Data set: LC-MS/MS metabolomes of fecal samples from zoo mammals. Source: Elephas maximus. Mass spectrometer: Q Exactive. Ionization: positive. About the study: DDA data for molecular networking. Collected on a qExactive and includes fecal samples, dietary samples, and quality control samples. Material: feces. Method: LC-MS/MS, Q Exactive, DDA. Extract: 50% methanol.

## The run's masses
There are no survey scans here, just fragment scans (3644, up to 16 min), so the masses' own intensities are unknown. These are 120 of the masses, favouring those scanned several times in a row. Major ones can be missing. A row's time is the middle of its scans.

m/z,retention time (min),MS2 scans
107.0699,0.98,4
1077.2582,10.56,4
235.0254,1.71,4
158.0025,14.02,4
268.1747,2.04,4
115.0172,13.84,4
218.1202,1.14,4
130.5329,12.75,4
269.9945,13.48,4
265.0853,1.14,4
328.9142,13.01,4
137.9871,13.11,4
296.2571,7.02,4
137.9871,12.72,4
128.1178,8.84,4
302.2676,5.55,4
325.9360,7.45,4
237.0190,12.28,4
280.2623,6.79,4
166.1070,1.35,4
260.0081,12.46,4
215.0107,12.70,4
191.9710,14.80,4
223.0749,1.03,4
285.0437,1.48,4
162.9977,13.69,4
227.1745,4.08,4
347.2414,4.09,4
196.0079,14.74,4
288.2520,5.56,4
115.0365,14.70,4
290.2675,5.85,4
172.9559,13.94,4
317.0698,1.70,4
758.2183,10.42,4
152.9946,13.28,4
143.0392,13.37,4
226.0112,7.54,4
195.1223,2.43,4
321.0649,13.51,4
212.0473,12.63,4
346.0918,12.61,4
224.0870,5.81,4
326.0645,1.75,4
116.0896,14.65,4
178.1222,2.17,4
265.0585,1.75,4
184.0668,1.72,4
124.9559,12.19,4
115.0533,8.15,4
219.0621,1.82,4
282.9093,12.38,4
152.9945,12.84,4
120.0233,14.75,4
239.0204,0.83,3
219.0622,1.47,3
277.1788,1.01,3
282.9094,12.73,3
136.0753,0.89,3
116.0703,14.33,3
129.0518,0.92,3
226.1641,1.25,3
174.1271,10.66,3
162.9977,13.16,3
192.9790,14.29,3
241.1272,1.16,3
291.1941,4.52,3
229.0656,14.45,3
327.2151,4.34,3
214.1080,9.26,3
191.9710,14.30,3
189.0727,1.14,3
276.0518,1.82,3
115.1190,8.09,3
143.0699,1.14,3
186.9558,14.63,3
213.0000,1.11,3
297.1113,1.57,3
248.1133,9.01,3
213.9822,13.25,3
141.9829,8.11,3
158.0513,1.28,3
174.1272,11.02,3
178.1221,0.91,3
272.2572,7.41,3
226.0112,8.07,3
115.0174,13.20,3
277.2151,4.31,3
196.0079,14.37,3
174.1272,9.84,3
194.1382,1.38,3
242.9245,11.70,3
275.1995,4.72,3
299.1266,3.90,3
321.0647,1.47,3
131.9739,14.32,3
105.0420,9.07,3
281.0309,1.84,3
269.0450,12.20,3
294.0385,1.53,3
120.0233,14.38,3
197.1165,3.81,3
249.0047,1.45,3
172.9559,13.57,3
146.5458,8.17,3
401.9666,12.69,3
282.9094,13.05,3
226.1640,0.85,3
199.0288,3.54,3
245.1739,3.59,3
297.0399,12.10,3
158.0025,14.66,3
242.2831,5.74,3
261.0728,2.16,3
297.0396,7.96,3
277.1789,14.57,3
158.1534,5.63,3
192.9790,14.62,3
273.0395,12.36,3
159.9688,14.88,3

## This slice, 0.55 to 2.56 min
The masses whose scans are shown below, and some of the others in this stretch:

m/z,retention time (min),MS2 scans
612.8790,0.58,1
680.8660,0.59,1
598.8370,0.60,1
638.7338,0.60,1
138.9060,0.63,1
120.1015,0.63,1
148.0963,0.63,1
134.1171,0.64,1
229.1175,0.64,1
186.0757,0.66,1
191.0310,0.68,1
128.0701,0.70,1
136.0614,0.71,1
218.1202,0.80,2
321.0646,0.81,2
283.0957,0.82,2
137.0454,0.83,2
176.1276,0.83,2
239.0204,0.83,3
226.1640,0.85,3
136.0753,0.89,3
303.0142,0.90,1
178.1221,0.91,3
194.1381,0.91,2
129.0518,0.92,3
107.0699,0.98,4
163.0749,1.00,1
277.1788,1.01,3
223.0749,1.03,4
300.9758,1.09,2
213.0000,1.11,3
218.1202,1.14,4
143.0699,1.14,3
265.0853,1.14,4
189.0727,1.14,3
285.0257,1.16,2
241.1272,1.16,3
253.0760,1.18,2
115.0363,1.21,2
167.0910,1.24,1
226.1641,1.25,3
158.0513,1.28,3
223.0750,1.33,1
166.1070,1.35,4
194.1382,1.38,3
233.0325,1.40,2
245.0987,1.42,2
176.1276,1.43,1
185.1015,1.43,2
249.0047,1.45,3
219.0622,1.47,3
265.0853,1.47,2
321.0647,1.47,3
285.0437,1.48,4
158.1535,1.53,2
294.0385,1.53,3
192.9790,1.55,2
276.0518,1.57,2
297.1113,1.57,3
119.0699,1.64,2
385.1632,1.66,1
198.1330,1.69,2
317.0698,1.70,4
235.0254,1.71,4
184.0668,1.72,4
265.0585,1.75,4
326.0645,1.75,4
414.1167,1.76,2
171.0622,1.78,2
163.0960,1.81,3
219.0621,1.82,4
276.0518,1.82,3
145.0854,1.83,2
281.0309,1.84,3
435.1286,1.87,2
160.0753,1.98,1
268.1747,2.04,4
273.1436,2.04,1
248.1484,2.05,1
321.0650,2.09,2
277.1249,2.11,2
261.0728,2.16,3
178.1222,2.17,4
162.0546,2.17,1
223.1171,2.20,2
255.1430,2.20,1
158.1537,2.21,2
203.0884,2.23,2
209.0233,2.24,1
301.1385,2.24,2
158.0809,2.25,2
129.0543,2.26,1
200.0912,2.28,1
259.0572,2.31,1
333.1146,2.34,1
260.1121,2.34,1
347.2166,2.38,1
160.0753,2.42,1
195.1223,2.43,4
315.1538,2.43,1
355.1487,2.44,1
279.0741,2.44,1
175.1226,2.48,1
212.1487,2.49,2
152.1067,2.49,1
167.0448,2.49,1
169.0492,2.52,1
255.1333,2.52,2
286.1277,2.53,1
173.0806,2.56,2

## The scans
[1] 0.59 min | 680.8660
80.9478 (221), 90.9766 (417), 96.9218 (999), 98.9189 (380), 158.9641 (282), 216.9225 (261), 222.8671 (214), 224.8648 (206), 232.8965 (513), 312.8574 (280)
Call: Likely inorganic or metal-containing ion. Estimated probability 0.80.

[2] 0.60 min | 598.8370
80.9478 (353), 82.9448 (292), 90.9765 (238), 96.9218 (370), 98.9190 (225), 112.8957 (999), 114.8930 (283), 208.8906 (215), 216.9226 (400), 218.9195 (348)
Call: Likely inorganic or metal-containing ion. Estimated probability 0.80.

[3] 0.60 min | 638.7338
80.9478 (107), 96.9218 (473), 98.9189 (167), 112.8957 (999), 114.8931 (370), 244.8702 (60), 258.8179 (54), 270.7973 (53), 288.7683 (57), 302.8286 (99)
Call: Likely inorganic or metal-containing ion. Estimated probability 0.80.

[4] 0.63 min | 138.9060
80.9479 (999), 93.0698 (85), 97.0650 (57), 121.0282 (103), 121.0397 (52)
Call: No formula scored well. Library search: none.

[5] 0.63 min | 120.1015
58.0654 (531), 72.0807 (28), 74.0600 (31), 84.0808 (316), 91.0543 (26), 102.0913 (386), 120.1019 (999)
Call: Likely formula C5H13NO2 ([M+H]+, ion C5H14NO2+). Estimated probability 0.99.
Possible structures for C5H13NO2 [M+H]+ (probability): 3-(ethylamino)propane-1,2-diol, CCNCC(O)CO, p=16%; not listed, p=84%
Peak formulas, by exact mass: 58.0654 C3H8N+ (C2H6O2 lost); 72.0807 C4H10N+ (CH4O2 lost); 74.0600 C3H8NO+ (C2H6O lost); 84.0808 C5H10N+ (2 H2O lost); 102.0913 C5H12NO+ (H2O lost); 120.1019 C5H14NO2+ precursor

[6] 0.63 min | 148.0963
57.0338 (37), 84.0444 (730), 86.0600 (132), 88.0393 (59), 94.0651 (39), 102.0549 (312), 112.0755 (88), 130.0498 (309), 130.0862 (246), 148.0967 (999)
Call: Composition C6H14NO3+; not identified further. Estimated probability 1.00.
Peak formulas, by exact mass: 57.0338 C3H5O+ (C3H9NO2 lost); 84.0444 C4H6NO+; 86.0600 C4H8NO+ (C2H6O2 lost); 88.0393 C3H6NO2+ (C3H8O lost); 94.0651 C6H8N+ (3 H2O lost); 102.0549 C4H8NO2+ (C2H6O lost); 112.0755 C6H10NO+ (2 H2O lost); 130.0862 C6H12NO2+ (H2O lost); 148.0967 C6H14NO3+ precursor

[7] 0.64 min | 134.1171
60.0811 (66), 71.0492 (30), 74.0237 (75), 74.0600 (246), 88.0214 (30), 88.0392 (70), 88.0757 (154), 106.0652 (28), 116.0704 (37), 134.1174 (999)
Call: Likely formula C6H15NO2 ([M+H]+, ion C6H16NO2+). Estimated probability 0.97.
Possible structures for C6H15NO2 [M+H]+ (probability): CC(C)NC(C)C(O)O (in silico), p=8%; 2-(propylamino)propane-1,1-diol, CCCNC(C)C(O)O, p=6%; not listed, p=86%
Peak formulas, by exact mass: 60.0811 C3H10N+ (C3H6O2 lost); 71.0492 C4H7O+; 74.0600 C3H8NO+ (C3H8O lost); 88.0757 C4H10NO+ (C2H6O lost); 134.1174 C6H16NO2+ precursor

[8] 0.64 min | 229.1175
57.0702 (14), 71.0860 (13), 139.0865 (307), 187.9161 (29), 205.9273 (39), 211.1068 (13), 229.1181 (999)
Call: Best ion formula, uncertain: C10H17N2O4+. Estimated probability 0.78.
Possible structures for C10H16N2O4 [M+H]+ (probability): CCc1ncc(C2OC(CO)C(O)C2O)[nH]1 (in silico), p=11%; CCc1cnc(C2OC(CO)C(O)C2O)[nH]1 (in silico), p=4%; CC1=CN(C2CC(O)C(CO)O2)C(=O)NC1, p=3%; not listed, p=82%
Peak formulas, by exact mass: 57.0702 C4H9+; 71.0860 C5H11+; 139.0865 C7H11N2O+ (C3H6O3 lost); 211.1068 C10H15N2O3+ (H2O lost); 229.1181 C10H17N2O4+ precursor

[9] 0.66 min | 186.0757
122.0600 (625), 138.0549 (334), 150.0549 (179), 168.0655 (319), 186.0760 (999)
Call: Likely formula C8H11NO4 ([M+H]+, ion C8H12NO4+). Estimated probability 0.78.
Peak formulas, by exact mass: 122.0600 C7H8NO+ (CH2O2 + H2O lost); 138.0549 C7H8NO2+ (CH4O2 lost); 150.0549 C8H8NO2+ (2 H2O lost); 168.0655 C8H10NO3+ (H2O lost); 186.0760 C8H12NO4+ precursor

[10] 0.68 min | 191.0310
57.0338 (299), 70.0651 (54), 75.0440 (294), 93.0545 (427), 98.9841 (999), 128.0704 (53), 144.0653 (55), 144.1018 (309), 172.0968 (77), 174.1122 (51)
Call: Composition C3H12O7P+; not identified further. This ion alone may not settle the call. Estimated probability 0.90.
Peak formulas, by exact mass: 57.0338 C3H5O+; 75.0440 C3H7O2+; 93.0545 C3H9O3+ (H3PO4 lost); 98.9841 H4O4P+ (C3H8O3 lost)

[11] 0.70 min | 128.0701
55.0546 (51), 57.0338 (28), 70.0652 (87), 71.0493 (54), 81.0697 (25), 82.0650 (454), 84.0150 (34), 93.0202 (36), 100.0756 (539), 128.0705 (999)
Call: Composition C6H10NO2+; not identified further. A better scan would help confirm this. Estimated probability 0.98.
Peak formulas, by exact mass: 55.0546 C4H7+ (C2H3NO2 lost); 57.0338 C3H5O+ (C3H5NO lost); 70.0652 C4H8N+ (C2H2O2 lost); 71.0493 C4H7O+ (C2H3NO lost); 82.0650 C5H8N+ (CH2O2 lost); 100.0756 C5H10NO+ (CO lost); 128.0705 C6H10NO2+ precursor

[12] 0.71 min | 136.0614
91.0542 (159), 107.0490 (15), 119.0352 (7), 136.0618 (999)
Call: Composition C5H6N5+; not identified further. A better scan would help confirm this.

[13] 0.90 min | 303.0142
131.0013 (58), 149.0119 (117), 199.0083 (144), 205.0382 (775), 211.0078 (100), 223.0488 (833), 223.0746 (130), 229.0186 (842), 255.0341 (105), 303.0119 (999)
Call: Losses from the precursor: HPO3 to 223.0488, H3PO4 to 205.0382. No formula scored well. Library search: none.

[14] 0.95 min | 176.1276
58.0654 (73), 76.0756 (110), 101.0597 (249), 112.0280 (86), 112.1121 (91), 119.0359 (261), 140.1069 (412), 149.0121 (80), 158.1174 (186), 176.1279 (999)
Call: Likely formula C8H17NO3 ([M+H]+, ion C8H18NO3+). Estimated probability 0.95.
Possible structures for C8H17NO3 [M+H]+ (probability): 5-(2-hydroxypropylamino)pentanoic acid, CC(O)CNCCCCC(=O)O, p=13%; 5-(1-hydroxypropan-2-ylamino)pentanoic acid, CC(CO)NCCCCC(=O)O, p=3%; not listed, p=84%
Peak formulas, by exact mass: 58.0654 C3H8N+; 76.0756 C3H10NO+; 101.0597 C5H9O2+ (C3H9NO lost); 112.1121 C7H14N+ (CH2O2 + H2O lost); 140.1069 C8H14NO+ (2 H2O lost); 158.1174 C8H16NO2+ (H2O lost); 176.1279 C8H18NO3+ precursor

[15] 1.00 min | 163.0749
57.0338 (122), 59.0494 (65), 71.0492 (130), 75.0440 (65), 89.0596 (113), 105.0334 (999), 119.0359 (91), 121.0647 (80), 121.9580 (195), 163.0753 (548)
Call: Composition C10H11O2+; not identified further. Estimated probability 0.98.
Possible structures for C10H10O2 [M+H]+ (probability): Benzoylacetone, CC(=O)CC(=O)c1ccccc1, p=35%; Allyl benzoate, C=CCOC(=O)c1ccccc1, p=15%; not listed, p=50%
Peak formulas, by exact mass: 57.0338 C3H5O+; 59.0494 C3H7O+; 71.0492 C4H7O+ (C6H4O lost); 75.0440 C3H7O2+ (C7H4 lost); 105.0334 C7H5O+ (C3H6O lost); 121.0647 C8H9O+ (C2H2O lost); 163.0753 C10H11O2+ precursor

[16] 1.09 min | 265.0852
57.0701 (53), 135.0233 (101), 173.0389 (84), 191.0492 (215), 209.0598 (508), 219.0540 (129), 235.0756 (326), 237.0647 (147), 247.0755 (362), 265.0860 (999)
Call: The ion is best explained as C17H13O3+.
Peak formulas, by exact mass: 209.0598 C14H9O2+ (C3H4O lost); 235.0756 C16H11O2+ (CH2O lost); 247.0755 C17H11O2+ (H2O lost); 265.0860 C17H13O3+ precursor

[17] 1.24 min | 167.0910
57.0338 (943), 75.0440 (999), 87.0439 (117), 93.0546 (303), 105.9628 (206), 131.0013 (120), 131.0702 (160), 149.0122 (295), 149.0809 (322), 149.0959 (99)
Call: Likely formula C6H14O5 ([M+H]+, ion C6H15O5+). Estimated probability 1.00.
Possible structures for C6H14O5 [M+H]+ (probability): Diglycerol, OCC(O)COCC(O)CO, p=48%; not listed, p=52%
Peak formulas, by exact mass: 57.0338 C3H5O+; 75.0440 C3H7O2+ (C3H8O3 lost); 87.0439 C4H7O2+; 93.0546 C3H9O3+ (C3H6O2 lost); 131.0702 C6H11O3+ (2 H2O lost); 149.0809 C6H13O4+ (H2O lost)

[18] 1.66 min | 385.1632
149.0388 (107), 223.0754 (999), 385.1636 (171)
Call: Formula only (level 4): ion C22H25O6+; adduct uncertain.
Peak formulas, by exact mass: 223.0754 C15H11O2+; 385.1636 C22H25O6+ precursor

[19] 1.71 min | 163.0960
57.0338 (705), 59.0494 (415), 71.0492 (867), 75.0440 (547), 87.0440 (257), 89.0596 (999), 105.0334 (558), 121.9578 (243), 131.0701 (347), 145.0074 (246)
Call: Likely formula C7H14O4 ([M+H]+, ion C7H15O4+). Estimated probability 0.81.
Peak formulas, by exact mass: 57.0338 C3H5O+; 59.0494 C3H7O+; 71.0492 C4H7O+ (C3H8O3 lost); 75.0440 C3H7O2+ (C4H8O2 lost); 87.0440 C4H7O2+ (C3H8O2 lost); 89.0596 C4H9O2+ (C3H6O2 lost); 131.0701 C6H11O3+ (CH4O lost)

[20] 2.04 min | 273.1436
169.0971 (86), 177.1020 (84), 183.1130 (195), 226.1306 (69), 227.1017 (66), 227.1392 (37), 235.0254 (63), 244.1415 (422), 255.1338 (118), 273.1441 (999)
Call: Likely formula C12H20N2O5 ([M+H]+, ion C12H21N2O5+). Estimated probability 0.78.
Peak formulas, by exact mass: 169.0971 C8H13N2O2+; 177.1020 C10H13N2O+; 183.1130 C9H15N2O2+ (C3H6O3 lost); 226.1306 C11H18N2O3+•; 227.1017 C10H15N2O4+ (C2H6O lost); 227.1392 C11H19N2O3+ (CH2O2 lost); 255.1338 C12H19N2O4+ (H2O lost); 273.1441 C12H21N2O5+ precursor

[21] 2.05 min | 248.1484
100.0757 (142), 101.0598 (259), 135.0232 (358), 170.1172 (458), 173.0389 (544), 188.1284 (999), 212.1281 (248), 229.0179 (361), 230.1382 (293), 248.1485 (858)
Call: Likely formula C11H21NO5 ([M+H]+, ion C11H22NO5+). Estimated probability 0.93.
Peak formulas, by exact mass: 100.0757 C5H10NO+; 101.0598 C5H9O2+; 170.1172 C9H16NO2+ (C2H6O3 lost); 188.1284 C9H18NO3+ (C2H4O2 lost); 212.1281 C11H18NO3+ (2 H2O lost); 230.1382 C11H20NO4+ (H2O lost); 248.1485 C11H22NO5+ precursor

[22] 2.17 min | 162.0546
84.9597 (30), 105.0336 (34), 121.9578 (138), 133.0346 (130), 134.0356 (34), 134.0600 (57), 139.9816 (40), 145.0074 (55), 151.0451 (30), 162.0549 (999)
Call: Losses from the precursor: CO to 134.0600. No formula scored well. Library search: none.

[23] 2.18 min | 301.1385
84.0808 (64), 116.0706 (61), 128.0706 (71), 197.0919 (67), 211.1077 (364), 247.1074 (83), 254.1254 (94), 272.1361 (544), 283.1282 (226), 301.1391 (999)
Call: Likely formula C13H20N2O6 ([M+H]+, ion C13H21N2O6+). Estimated probability 0.75.
Peak formulas, by exact mass: 84.0808 C5H10N+; 116.0706 C5H10NO2+; 128.0706 C6H10NO2+; 197.0919 C9H13N2O3+; 211.1077 C10H15N2O3+ (C3H6O3 lost); 247.1074 C13H15N2O3+ (3 H2O lost); 254.1254 C12H18N2O4+•; 272.1361 C12H20N2O5+•; 283.1282 C13H19N2O5+ (H2O lost); 301.1391 C13H21N2O6+ precursor

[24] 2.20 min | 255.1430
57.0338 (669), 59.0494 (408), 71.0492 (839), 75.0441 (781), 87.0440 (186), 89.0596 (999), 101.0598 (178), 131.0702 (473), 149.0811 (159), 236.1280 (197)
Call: Likely formula C10H22O7 ([M+H]+, ion C10H23O7+). Estimated probability 0.99.
Possible structures for C10H22O7 [M+H]+ (probability): COCC(O)COCC(O)COCC(O)CO, p=33%; COC(COC(CO)CO)COC(CO)CO, p=3%; not listed, p=64%
Peak formulas, by exact mass: 57.0338 C3H5O+; 59.0494 C3H7O+; 71.0492 C4H7O+; 75.0441 C3H7O2+; 87.0440 C4H7O2+; 89.0596 C4H9O2+; 101.0598 C5H9O2+; 131.0702 C6H11O3+; 149.0811 C6H13O4+

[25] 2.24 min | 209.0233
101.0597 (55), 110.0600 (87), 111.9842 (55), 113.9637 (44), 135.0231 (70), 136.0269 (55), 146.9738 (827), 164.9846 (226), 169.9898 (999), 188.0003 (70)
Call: No formula scored well. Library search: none.

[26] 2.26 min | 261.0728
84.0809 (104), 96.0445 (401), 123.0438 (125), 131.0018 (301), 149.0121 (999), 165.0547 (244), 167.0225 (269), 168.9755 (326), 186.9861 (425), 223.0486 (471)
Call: Small ions: 123.0438 C7H7O2+, 96.0445 C5H6NO+, 84.0809 C5H10N+. No formula scored well. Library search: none.

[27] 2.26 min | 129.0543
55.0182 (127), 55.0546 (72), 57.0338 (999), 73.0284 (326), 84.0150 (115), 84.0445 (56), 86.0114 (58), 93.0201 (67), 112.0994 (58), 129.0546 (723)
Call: Composition C6H9O3+; not identified further. Estimated probability 0.99.
Peak formulas, by exact mass: 55.0182 C3H3O+ (C3H6O2 lost); 55.0546 C4H7+ (C2H2O3 lost); 57.0338 C3H5O+ (C3H4O2 lost); 73.0284 C3H5O2+ (C3H4O lost); 129.0546 C6H9O3+ precursor

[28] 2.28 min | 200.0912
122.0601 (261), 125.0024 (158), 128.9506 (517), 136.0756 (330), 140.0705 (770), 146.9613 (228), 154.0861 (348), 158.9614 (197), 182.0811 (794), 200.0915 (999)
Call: Composition C9H14NO4+; not identified further. Estimated probability 0.96.
Peak formulas, by exact mass: 122.0601 C7H8NO+ (C2H6O3 lost); 136.0756 C8H10NO+ (CH2O2 + H2O lost); 140.0705 C7H10NO2+ (C2H4O2 lost); 154.0861 C8H12NO2+ (CH2O2 lost); 182.0811 C9H12NO3+ (H2O lost); 200.0915 C9H14NO4+ precursor

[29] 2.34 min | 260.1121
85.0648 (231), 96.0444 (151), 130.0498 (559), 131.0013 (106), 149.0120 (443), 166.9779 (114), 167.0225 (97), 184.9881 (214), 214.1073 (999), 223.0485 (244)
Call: Likely formula C11H17NO6 ([M+H]+, ion C11H18NO6+). Estimated probability 0.94. Likely class: Carboxylic acids and derivatives.
Peak formulas, by exact mass: 85.0648 C5H9O+; 96.0444 C5H6NO+; 130.0498 C5H8NO3+; 214.1073 C10H16NO4+ (CH2O2 lost)

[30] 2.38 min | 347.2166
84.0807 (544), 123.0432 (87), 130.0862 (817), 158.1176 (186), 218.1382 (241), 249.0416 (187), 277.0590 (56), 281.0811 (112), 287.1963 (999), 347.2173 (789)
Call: Composition C16H31N2O6+; not identified further. Estimated probability 0.97. Likely class: Carboxylic acids and derivatives.
Peak formulas, by exact mass: 84.0807 C5H10N+; 123.0432 C7H7O2+; 130.0862 C6H12NO2+; 158.1176 C8H16NO2+; 218.1382 C10H20NO4+; 287.1963 C14H27N2O4+ (C2H4O2 lost); 347.2173 C16H31N2O6+ precursor

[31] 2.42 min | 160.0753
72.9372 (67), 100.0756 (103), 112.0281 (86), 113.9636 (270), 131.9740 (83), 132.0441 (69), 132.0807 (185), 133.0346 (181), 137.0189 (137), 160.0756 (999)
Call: Best ion formula, uncertain: C10H10NO+. A better scan would help confirm this.

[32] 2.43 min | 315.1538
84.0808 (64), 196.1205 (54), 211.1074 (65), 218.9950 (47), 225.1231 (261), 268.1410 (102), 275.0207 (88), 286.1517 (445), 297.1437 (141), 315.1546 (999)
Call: Likely formula C14H22N2O6 ([M+H]+, ion C14H23N2O6+). Estimated probability 0.90.
Peak formulas, by exact mass: 84.0808 C5H10N+; 196.1205 C10H16N2O2+•; 211.1074 C10H15N2O3+; 225.1231 C11H17N2O3+ (C3H6O3 lost); 268.1410 C13H20N2O4+•; 286.1517 C13H22N2O5+•; 297.1437 C14H21N2O5+ (H2O lost); 315.1546 C14H23N2O6+ precursor

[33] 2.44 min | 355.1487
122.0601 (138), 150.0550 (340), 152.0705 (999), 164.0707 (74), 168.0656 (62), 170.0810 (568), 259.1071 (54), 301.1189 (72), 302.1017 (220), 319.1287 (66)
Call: Likely formula C16H22N2O7 ([M+H]+, ion C16H23N2O7+). Estimated probability 0.76.
Peak formulas, by exact mass: 122.0601 C7H8NO+; 150.0550 C8H8NO2+; 152.0705 C8H10NO2+; 164.0707 C9H10NO2+; 168.0656 C8H10NO3+; 170.0810 C8H12NO3+; 259.1071 C14H15N2O3+; 301.1189 C16H17N2O4+ (3 H2O lost); 302.1017 C16H16NO5+ (2 H2O + NH3 lost); 319.1287 C16H19N2O5+ (2 H2O lost)

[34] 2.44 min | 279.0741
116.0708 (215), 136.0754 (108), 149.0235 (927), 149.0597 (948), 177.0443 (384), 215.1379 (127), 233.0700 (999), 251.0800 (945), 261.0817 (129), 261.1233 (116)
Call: Losses from the precursor: CO to 251.0800, CH2O2 to 233.0700. Small ions: 136.0754 C8H10NO+, 116.0708 C5H10NO2+. No formula scored well. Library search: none.

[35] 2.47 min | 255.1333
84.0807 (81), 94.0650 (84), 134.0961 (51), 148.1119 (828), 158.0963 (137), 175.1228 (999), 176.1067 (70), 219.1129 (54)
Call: Likely pyrraline, NC(CCCCn1c(C=O)ccc1CO)C(=O)O (C12H18N2O4, [M+H]+). Estimated probability 0.70. Likely class: Carboxylic acids and derivatives.
Possible structures for C12H18N2O4 [M+H]+ (probability): pyrraline, NC(CCCCn1c(C=O)ccc1CO)C(=O)O, p=70%; NC(CCCCc1cc(CO)[nH]c1C=O)C(=O)O, p=4%; not listed, p=26%
Peak formulas, by exact mass: 84.0807 C5H10N+; 94.0650 C6H8N+; 134.0961 C9H12N+; 148.1119 C10H14N+; 158.0963 C11H12N+; 175.1228 C11H15N2+ (CH4O4 lost); 176.1067 C11H14NO+ (CH5NO3 lost); 219.1129 C12H15N2O2+ (2 H2O lost)

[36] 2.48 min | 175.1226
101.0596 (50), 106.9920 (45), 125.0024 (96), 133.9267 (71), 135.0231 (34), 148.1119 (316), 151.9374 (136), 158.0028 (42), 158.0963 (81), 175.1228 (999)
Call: Composition C11H15N2+; not identified further. Possibly formed in the source.

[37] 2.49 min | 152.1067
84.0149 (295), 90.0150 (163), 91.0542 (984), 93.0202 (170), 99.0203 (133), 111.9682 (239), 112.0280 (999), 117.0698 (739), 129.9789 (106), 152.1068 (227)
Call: Composition C9H14NO+; not identified further.

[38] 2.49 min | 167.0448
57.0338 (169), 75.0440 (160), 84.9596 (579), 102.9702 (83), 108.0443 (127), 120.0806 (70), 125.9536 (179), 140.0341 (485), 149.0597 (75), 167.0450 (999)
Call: Composition C7H7N2O3+; not identified further. A better scan would help confirm this.

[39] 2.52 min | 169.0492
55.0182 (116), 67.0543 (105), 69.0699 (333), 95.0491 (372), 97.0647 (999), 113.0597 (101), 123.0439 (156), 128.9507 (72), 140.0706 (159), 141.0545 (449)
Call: Composition C8H9O4+; not identified further. Estimated probability 0.99.
Possible structures for C8H8O4 [M+H]+ (probability): Norcantharidin, O=C1OC(=O)C2C3CCC(O3)C12, p=11%; not listed, p=89%
Peak formulas, by exact mass: 55.0182 C3H3O+; 67.0543 C5H7+; 69.0699 C5H9+ (C3O4 lost); 95.0491 C6H7O+ (C2H2O3 lost); 97.0647 C6H9O+ (C2O3 lost); 113.0597 C6H9O2+ (C2O2 lost); 123.0439 C7H7O2+ (CH2O2 lost); 141.0545 C7H9O3+ (CO lost)

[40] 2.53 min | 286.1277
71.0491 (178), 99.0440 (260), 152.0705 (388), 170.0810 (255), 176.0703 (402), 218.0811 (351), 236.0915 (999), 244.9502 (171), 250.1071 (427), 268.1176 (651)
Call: Likely formula C13H19NO6 ([M+H]+, ion C13H20NO6+). Estimated probability 0.92.
Possible structures for C13H19NO6 [M+H]+ (probability): COC1=C(N2C(=O)CCC2CO)CC(O)(CO)CC1=O, p=10%; not listed, p=90%
Peak formulas, by exact mass: 71.0491 C4H7O+; 99.0440 C5H7O2+; 152.0705 C8H10NO2+; 170.0810 C8H12NO3+; 176.0703 C10H10NO2+; 218.0811 C12H12NO3+; 236.0915 C12H14NO4+; 250.1071 C13H16NO4+ (2 H2O lost); 268.1176 C13H18NO5+ (H2O lost)

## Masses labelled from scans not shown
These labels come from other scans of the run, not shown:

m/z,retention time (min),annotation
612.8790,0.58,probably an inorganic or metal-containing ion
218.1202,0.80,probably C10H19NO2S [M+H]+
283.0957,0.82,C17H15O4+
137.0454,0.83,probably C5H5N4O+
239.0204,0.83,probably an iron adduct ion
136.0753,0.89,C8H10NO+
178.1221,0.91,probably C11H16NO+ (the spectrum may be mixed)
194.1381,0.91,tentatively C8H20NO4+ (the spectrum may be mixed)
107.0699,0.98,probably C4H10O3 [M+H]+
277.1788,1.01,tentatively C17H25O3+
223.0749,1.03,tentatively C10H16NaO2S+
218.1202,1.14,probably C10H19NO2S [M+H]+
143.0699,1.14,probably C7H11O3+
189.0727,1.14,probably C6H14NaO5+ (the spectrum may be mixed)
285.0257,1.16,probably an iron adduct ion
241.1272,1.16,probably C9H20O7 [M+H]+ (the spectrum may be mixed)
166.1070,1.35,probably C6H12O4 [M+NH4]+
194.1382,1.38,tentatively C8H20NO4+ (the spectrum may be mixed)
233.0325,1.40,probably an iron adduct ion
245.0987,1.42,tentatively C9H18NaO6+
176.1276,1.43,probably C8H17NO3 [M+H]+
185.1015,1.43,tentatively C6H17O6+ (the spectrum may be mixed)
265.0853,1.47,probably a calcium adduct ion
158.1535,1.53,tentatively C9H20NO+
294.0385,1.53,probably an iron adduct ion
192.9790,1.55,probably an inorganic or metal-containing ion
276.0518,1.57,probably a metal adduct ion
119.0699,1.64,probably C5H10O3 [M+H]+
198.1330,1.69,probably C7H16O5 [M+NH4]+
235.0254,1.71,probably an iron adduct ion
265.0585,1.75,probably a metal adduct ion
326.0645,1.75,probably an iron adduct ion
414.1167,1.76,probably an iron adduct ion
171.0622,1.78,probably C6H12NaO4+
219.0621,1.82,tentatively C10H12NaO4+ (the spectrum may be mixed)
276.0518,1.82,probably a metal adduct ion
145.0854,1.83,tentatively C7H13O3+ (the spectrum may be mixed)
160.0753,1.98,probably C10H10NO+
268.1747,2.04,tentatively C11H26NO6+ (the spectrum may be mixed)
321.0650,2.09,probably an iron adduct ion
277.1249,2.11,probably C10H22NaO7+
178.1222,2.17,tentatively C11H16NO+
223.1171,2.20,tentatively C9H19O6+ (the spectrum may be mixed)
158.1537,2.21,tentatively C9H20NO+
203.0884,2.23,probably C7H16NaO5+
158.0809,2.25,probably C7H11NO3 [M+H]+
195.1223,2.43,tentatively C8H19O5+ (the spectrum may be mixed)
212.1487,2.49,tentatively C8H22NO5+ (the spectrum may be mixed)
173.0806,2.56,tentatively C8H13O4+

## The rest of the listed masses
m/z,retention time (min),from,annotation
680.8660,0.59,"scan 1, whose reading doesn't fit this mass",unlabelled
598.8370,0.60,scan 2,probably an inorganic or metal-containing ion
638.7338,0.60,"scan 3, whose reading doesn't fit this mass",unlabelled
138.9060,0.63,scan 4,unlabelled
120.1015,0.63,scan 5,probably C5H13NO2 [M+H]+
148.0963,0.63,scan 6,C6H14NO3+
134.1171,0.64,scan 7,probably C6H15NO2 [M+H]+
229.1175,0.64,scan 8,tentatively C10H17N2O4+
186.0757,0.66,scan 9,probably C8H11NO4 [M+H]+
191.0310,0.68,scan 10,probably C3H12O7P+
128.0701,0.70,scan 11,probably C6H10NO2+
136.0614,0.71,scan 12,probably C5H6N5+
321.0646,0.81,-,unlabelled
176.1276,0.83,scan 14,probably C8H17NO3 [M+H]+
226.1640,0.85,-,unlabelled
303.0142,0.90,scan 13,unlabelled
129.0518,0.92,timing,probably [M+Na]+ of the molecule that gives 107.0699 (C4H10O3)
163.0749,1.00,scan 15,C10H11O2+
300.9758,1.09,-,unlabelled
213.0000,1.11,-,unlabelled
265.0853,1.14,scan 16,C17H13O3+
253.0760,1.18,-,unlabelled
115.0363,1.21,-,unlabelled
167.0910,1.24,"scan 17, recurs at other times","probably C6H14O5 [M+H]+ (perhaps background, or a peak's tail)"
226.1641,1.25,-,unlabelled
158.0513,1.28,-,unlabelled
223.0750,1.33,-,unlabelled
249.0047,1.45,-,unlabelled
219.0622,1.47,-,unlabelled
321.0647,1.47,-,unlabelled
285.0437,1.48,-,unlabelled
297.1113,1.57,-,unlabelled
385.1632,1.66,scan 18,C22H25O6+
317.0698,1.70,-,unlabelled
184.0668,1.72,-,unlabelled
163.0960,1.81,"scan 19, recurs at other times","probably C7H14O4 [M+H]+ (perhaps background, or a peak's tail)"
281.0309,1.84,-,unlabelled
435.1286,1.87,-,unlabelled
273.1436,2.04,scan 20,probably C12H20N2O5 [M+H]+
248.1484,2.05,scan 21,probably C11H21NO5 [M+H]+
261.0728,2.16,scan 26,unlabelled
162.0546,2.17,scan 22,unlabelled
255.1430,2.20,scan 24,probably C10H22O7 [M+H]+
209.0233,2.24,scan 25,unlabelled
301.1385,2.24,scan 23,probably C13H20N2O6 [M+H]+
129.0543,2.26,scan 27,C6H9O3+
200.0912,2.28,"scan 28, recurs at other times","C9H14NO4+ (perhaps background, or a peak's tail)"
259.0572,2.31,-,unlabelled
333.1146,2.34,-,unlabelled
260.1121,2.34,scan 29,probably C11H17NO6 [M+H]+
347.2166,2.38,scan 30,C16H31N2O6+
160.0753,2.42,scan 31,tentatively C10H10NO+
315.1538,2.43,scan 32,probably C14H22N2O6 [M+H]+
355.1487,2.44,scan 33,probably C16H22N2O7 [M+H]+
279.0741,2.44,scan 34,unlabelled
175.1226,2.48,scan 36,probably C11H15N2+
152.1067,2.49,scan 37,probably C9H14NO+
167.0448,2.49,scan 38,probably C7H7N2O3+
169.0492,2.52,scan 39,C8H9O4+
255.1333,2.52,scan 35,"likely pyrraline, C12H18N2O4 [M+H]+"
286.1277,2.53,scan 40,probably C13H19NO6 [M+H]+

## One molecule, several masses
- At 0.98 min, 2 masses probably come from one molecule, C4H10O3: 107.0699 [M+H]+ and 129.0518 [M+Na]+.